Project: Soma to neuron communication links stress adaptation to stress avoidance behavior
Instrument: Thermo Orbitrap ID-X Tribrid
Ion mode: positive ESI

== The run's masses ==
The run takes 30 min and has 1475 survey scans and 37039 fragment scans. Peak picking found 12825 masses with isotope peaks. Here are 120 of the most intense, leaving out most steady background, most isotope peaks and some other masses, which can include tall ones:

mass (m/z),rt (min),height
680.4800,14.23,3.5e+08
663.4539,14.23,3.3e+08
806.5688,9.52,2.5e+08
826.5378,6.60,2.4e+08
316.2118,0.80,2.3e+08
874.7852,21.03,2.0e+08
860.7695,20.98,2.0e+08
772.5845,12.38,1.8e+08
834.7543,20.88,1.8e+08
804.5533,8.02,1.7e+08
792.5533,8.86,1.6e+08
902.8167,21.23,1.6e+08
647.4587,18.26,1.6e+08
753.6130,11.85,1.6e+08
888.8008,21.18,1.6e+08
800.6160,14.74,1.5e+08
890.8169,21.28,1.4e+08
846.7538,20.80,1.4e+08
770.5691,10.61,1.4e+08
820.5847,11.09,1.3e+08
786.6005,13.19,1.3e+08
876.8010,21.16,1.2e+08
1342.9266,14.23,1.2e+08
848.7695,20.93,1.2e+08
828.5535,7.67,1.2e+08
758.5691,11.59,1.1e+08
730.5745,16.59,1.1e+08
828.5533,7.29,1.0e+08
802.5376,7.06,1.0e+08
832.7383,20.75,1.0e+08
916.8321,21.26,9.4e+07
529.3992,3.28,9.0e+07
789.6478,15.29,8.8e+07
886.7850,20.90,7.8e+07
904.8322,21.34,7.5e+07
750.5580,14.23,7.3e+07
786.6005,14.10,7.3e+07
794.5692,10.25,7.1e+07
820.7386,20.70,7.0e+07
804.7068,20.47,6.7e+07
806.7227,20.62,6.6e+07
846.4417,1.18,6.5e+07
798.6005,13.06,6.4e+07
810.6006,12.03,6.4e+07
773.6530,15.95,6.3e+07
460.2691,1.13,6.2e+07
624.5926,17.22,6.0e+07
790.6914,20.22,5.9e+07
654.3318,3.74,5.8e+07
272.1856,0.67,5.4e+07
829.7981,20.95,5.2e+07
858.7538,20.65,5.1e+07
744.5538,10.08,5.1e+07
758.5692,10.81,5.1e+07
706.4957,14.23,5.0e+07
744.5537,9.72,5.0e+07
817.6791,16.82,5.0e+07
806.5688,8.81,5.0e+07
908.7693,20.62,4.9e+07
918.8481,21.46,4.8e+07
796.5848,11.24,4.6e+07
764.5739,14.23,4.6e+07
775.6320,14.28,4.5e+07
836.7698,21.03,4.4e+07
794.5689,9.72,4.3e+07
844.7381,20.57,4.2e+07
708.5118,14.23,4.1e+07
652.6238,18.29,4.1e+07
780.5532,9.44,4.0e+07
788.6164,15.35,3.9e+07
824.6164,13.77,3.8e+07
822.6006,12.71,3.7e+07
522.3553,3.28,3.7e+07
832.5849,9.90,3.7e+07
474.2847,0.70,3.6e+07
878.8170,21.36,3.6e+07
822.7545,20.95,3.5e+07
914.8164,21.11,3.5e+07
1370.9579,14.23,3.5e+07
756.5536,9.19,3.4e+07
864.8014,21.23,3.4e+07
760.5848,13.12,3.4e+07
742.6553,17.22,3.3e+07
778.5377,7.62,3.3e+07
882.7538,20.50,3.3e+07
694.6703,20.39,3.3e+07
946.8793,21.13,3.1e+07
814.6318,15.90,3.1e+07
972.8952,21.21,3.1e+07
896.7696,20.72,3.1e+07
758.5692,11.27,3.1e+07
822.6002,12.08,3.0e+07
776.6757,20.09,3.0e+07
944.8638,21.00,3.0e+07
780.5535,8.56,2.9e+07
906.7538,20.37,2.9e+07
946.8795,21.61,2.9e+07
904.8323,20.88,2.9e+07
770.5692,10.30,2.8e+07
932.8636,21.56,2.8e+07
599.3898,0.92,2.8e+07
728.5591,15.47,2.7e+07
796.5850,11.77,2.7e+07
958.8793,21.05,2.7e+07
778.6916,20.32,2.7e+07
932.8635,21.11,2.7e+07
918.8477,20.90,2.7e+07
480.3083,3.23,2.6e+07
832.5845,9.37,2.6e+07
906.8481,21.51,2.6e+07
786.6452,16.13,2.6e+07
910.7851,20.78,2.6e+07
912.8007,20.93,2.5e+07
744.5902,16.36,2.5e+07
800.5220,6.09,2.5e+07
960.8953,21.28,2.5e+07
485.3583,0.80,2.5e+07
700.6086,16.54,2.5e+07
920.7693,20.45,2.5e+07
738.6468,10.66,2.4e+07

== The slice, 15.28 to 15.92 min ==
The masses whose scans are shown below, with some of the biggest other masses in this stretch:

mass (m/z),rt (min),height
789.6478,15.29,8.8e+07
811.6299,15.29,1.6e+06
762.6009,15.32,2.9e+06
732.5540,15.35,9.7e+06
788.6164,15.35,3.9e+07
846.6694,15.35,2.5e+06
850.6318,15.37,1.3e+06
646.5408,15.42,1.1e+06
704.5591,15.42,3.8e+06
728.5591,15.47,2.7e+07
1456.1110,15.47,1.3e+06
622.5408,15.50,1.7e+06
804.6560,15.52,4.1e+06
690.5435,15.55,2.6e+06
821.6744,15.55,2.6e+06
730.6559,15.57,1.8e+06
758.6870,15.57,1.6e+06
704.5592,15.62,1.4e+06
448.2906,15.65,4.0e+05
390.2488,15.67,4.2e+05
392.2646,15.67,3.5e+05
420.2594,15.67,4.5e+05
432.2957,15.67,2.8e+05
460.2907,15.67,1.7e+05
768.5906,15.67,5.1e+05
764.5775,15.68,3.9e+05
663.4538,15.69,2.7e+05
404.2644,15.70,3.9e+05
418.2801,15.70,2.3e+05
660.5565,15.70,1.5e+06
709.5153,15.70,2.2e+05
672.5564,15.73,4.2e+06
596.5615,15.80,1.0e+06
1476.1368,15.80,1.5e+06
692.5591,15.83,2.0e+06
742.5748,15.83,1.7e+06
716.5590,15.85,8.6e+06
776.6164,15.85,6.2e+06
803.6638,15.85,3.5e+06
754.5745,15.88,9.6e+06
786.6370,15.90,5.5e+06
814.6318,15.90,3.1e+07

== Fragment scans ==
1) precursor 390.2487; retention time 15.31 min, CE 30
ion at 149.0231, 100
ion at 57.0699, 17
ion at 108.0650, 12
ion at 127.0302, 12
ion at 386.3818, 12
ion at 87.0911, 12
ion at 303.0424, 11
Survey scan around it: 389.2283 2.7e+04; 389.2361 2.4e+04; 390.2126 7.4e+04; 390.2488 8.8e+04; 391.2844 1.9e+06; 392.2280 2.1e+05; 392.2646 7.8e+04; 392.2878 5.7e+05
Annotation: Small ions: 108.0650 C3H10NO3+, 87.0911 C4H11N2+, 57.0699 C4H9+.

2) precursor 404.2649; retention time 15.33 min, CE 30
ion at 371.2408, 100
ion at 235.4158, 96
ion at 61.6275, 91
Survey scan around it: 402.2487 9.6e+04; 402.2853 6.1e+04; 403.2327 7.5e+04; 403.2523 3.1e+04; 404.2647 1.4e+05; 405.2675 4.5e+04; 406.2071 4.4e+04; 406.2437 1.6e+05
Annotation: Best ion formula, uncertain: C20H38NO7+. Another ion of the same compound would help confirm this. Some main peaks are unassigned, so the spectrum may be mixed.

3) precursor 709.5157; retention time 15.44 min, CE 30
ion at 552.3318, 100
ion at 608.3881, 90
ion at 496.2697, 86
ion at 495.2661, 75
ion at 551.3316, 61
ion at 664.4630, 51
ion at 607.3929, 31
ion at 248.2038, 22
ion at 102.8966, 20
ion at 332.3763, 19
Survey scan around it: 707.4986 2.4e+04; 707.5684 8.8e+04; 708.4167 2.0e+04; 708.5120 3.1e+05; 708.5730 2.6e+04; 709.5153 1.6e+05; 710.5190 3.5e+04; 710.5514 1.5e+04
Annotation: Ion formula C39H75NaO7P+; adduct and structure open. Another ion of the same compound would help confirm this. Some main peaks are unassigned, so the spectrum may be mixed.

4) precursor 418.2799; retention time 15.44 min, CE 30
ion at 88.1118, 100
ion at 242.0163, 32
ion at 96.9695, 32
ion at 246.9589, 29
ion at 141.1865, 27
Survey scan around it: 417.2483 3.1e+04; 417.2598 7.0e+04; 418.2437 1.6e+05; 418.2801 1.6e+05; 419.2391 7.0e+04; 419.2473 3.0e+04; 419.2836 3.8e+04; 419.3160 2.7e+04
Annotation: Best ion formula, uncertain: C21H40NO7+. A better scan would help confirm this. Some main peaks are unassigned, so the spectrum may be mixed. The spectrum may be mixed.

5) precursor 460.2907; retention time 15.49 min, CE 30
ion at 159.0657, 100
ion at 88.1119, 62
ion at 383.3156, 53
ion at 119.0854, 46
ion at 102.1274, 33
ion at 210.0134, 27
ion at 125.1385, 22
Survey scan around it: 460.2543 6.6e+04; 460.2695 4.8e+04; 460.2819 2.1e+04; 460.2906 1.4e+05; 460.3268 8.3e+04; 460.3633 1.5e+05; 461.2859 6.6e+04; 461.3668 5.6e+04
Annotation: Small ions: 119.0854 C9H11+, 102.1274 C6H16N+, 88.1119 C5H14N+. The spectrum may be mixed.

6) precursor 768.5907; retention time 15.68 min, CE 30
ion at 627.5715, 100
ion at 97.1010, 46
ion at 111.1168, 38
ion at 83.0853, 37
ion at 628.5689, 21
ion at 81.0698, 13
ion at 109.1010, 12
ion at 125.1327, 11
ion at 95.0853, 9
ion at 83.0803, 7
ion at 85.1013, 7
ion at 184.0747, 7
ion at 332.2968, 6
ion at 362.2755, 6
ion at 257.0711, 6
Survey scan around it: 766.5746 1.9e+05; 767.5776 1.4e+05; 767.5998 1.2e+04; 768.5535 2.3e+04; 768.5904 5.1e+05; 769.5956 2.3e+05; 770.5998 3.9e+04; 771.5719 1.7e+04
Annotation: Ion formula C44H83NO7P+; adduct and structure open. Likely class: Glycerophospholipids.
Peak assignments:
81.0698 C6H9+
83.0853 C6H11+
85.1013 C6H13+
95.0853 C7H11+
97.1010 C7H13+
109.1010 C8H13+
111.1168 C8H15+
125.1327 C9H17+
184.0747 C12H10NO+
627.5715 C42H75O3+

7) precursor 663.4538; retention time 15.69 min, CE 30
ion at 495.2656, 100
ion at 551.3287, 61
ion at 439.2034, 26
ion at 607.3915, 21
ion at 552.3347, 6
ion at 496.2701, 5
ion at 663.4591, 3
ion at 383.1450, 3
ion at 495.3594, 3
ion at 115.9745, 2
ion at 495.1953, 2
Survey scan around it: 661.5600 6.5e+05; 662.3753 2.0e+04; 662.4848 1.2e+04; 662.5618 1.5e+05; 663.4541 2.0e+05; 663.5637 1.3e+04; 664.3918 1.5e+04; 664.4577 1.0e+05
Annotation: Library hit: Tris(2,4-di-tert-butylphenyl)phosphate; C42H63O4P; [M+H]+; C(C)(C)(C)c1ccc(OP(=O)(Oc2ccc(C(C)(C)C)cc2C(C)(C)C)Oc2ccc(C(C)(C)C)cc2C(C)(C)C)c(C(C)(C)C)c1.
Peak assignments:
439.2034 C26H32O4P+
495.2656 C30H40O4P+
551.3287 C34H48O4P+
607.3915 C38H56O4P+ (C4H8 lost)
663.4591 precursor

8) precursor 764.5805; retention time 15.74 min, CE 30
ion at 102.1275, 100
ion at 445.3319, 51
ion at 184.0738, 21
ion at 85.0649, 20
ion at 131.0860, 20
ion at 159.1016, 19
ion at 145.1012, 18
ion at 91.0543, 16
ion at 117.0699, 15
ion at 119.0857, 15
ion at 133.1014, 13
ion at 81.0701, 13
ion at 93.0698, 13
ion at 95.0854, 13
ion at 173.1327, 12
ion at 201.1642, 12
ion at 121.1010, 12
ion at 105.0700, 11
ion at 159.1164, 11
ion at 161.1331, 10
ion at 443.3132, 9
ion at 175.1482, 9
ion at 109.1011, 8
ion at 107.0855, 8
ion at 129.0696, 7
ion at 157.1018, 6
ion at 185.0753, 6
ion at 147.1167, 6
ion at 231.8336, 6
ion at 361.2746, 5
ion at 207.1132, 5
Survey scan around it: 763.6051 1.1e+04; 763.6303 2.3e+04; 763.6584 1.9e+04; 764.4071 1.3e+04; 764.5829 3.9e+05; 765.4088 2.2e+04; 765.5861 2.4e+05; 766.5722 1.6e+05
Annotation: Ion formula C48H78NO6+; adduct and structure open.
Peak assignments:
81.0701 C6H9+
85.0649 C5H9O+
91.0543 C7H7+
93.0698 C7H9+
95.0854 C7H11+
105.0700 C8H9+
107.0855 C8H11+
109.1011 C8H13+
117.0699 C9H9+
119.0857 C9H11+
121.1010 C9H13+
129.0696 C10H9+
131.0860 C10H11+
133.1014 C10H13+
145.1012 C11H13+
147.1167 C11H15+
157.1018 C12H13+
159.1016 C8H15O3+
159.1164 C12H15+
161.1331 C12H17+
173.1327 C13H17+
175.1482 C13H19+
201.1642 C15H21+
445.3319 C31H43NO+•

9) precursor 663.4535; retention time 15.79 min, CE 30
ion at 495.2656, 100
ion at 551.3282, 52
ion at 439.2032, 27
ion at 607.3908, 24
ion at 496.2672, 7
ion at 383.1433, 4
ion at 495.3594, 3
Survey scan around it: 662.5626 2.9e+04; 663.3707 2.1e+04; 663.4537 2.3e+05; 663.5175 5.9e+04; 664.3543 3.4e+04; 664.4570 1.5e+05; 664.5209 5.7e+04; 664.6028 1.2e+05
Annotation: C42H63O4P, seen as [M+H]+. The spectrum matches Tris(2,4-di-tert-butylphenyl)phosphate, CC(C)(C)c1ccc(OP(=O)(Oc2ccc(C(C)(C)C)cc2C(C)(C)C)Oc2ccc(C(C)(C)C)cc2C(C)(C)C)c(C(C)(C)C)c1 (MSI level 2).
Peak assignments:
439.2032 C26H32O4P+
495.2656 C30H40O4P+
551.3282 C34H48O4P+
607.3908 C38H56O4P+ (C4H8 lost)

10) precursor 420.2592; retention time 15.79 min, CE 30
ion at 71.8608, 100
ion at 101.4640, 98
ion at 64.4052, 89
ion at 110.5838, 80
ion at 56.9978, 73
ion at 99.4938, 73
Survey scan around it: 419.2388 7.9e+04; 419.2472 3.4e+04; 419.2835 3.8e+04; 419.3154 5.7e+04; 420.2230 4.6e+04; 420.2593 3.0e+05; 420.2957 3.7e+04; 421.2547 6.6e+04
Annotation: Best ion formula, uncertain: C20H38NO8+. A better scan would help confirm this. Some main peaks are unassigned, so the spectrum may be mixed.

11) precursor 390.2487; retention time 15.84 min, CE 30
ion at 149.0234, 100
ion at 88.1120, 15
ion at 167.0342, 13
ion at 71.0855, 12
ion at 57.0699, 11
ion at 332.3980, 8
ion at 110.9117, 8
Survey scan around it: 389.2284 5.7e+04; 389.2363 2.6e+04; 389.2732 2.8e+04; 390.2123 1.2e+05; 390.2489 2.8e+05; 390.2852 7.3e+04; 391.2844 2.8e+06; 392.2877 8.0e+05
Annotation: Small ions: 88.1120 C5H14N+, 71.0855 C5H11+, 57.0699 C4H9+.

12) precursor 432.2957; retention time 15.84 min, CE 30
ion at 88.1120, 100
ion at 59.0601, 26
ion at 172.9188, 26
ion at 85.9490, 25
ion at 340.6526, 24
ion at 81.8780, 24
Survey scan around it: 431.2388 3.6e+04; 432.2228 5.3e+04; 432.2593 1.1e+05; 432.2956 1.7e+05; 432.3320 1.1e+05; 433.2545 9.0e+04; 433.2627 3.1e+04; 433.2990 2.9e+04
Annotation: Best ion formula, uncertain: C22H42NO7+. A better scan would help confirm this. Some main peaks are unassigned, so the spectrum may be mixed. The spectrum may be mixed.

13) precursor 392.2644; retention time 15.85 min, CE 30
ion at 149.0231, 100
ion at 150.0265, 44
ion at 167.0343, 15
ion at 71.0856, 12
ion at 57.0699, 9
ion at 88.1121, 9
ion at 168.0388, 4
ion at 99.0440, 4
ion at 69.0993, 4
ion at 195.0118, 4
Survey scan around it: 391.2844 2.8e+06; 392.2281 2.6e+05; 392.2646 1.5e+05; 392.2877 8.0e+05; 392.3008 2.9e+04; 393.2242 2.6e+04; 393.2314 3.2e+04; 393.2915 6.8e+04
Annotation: Best ion formula, uncertain: C19H38NO7+. Another ion of the same compound would help confirm this. The spectrum may be mixed.
Peak assignments:
57.0699 C4H9+
71.0856 C5H11+
88.1121 C5H14N+
149.0231 C8H5O3+
167.0343 C8H7O4+

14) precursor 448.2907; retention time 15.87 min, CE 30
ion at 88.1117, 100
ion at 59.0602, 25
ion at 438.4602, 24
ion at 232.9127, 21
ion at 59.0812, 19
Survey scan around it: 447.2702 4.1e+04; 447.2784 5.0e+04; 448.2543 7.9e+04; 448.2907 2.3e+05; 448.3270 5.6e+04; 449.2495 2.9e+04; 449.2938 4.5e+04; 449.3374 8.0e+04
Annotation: Small ions: 88.1117 C5H14N+, 59.0602 C2H7N2+.

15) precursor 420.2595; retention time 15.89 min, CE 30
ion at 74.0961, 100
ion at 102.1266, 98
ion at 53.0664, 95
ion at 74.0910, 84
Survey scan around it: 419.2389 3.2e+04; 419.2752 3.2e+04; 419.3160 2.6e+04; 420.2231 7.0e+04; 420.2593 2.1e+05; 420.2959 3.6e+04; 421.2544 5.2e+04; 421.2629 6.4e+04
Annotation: Best ion formula, uncertain: C20H38NO8+. A better scan would help confirm this.
Peak assignments:
74.0961 C4H12N+
102.1266 C6H16N+

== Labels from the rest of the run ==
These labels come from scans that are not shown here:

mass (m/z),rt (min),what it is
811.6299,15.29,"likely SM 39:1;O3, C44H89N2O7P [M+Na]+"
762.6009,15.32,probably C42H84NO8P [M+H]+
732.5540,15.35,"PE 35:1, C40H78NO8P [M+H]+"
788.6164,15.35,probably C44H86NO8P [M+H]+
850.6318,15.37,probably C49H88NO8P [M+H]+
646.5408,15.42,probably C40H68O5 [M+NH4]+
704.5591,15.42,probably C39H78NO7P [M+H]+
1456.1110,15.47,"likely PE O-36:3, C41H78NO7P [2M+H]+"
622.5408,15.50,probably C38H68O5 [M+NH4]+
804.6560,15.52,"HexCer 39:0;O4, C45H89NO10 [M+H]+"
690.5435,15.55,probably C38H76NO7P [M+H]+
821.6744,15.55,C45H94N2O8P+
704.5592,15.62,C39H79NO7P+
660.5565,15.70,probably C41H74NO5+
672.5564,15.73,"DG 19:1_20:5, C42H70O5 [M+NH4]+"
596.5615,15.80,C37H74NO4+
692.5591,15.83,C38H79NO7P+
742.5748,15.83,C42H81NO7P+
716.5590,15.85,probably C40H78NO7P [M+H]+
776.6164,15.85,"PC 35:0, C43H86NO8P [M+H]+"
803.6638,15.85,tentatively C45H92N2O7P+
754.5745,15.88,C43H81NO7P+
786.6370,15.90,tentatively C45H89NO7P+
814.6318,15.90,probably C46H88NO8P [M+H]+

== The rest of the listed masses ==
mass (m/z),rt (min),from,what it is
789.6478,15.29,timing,probably [M+H]+ of the molecule that gives 811.6299 (likely SM 39:1;O3)
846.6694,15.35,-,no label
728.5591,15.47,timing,probably [M+H]+ of the molecule that gives 1456.1110 (likely PE O-36:3)
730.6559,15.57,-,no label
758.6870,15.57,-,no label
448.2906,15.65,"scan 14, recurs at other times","no label (perhaps background, or a peak's tail)"
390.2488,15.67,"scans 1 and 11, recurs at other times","no label (perhaps background, or a peak's tail)"
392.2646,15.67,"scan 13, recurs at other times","tentatively C19H38NO7+ (the spectrum may be mixed) (perhaps background, or a peak's tail)"
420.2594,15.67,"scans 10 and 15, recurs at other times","tentatively C20H38NO8+ (the spectrum may be mixed) (perhaps background, or a peak's tail)"
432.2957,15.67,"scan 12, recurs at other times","tentatively C22H42NO7+ (the spectrum may be mixed) (perhaps background, or a peak's tail)"
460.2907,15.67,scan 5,no label
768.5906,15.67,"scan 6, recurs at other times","C44H83NO7P+ (perhaps background, or a peak's tail)"
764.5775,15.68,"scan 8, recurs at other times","C48H78NO6+ (perhaps background, or a peak's tail)"
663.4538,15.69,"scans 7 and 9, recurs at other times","putatively Tris(2,4-di-tert-butylphenyl)phosphate, C42H63O4P [M+H]+, usually a lab contaminant (perhaps background, or a peak's tail)"
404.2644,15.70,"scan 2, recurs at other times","tentatively C20H38NO7+ (the spectrum may be mixed) (perhaps background, or a peak's tail)"
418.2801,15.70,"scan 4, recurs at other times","tentatively C21H40NO7+ (the spectrum may be mixed) (perhaps background, or a peak's tail)"
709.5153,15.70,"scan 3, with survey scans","probably an isotope peak of 708.5117, and not the ion that its scan alone suggests"
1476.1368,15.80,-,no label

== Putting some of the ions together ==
- At 15.29 min, 2 masses probably come from one molecule, likely SM 39:1;O3 (C44H89N2O7P): 811.6299 [M+Na]+ and 789.6478 [M+H]+.
- At 15.47 min, 2 masses probably come from one molecule, likely PE O-36:3 (C41H78NO7P): 1456.1110 [2M+H]+ and 728.5591 [M+H]+.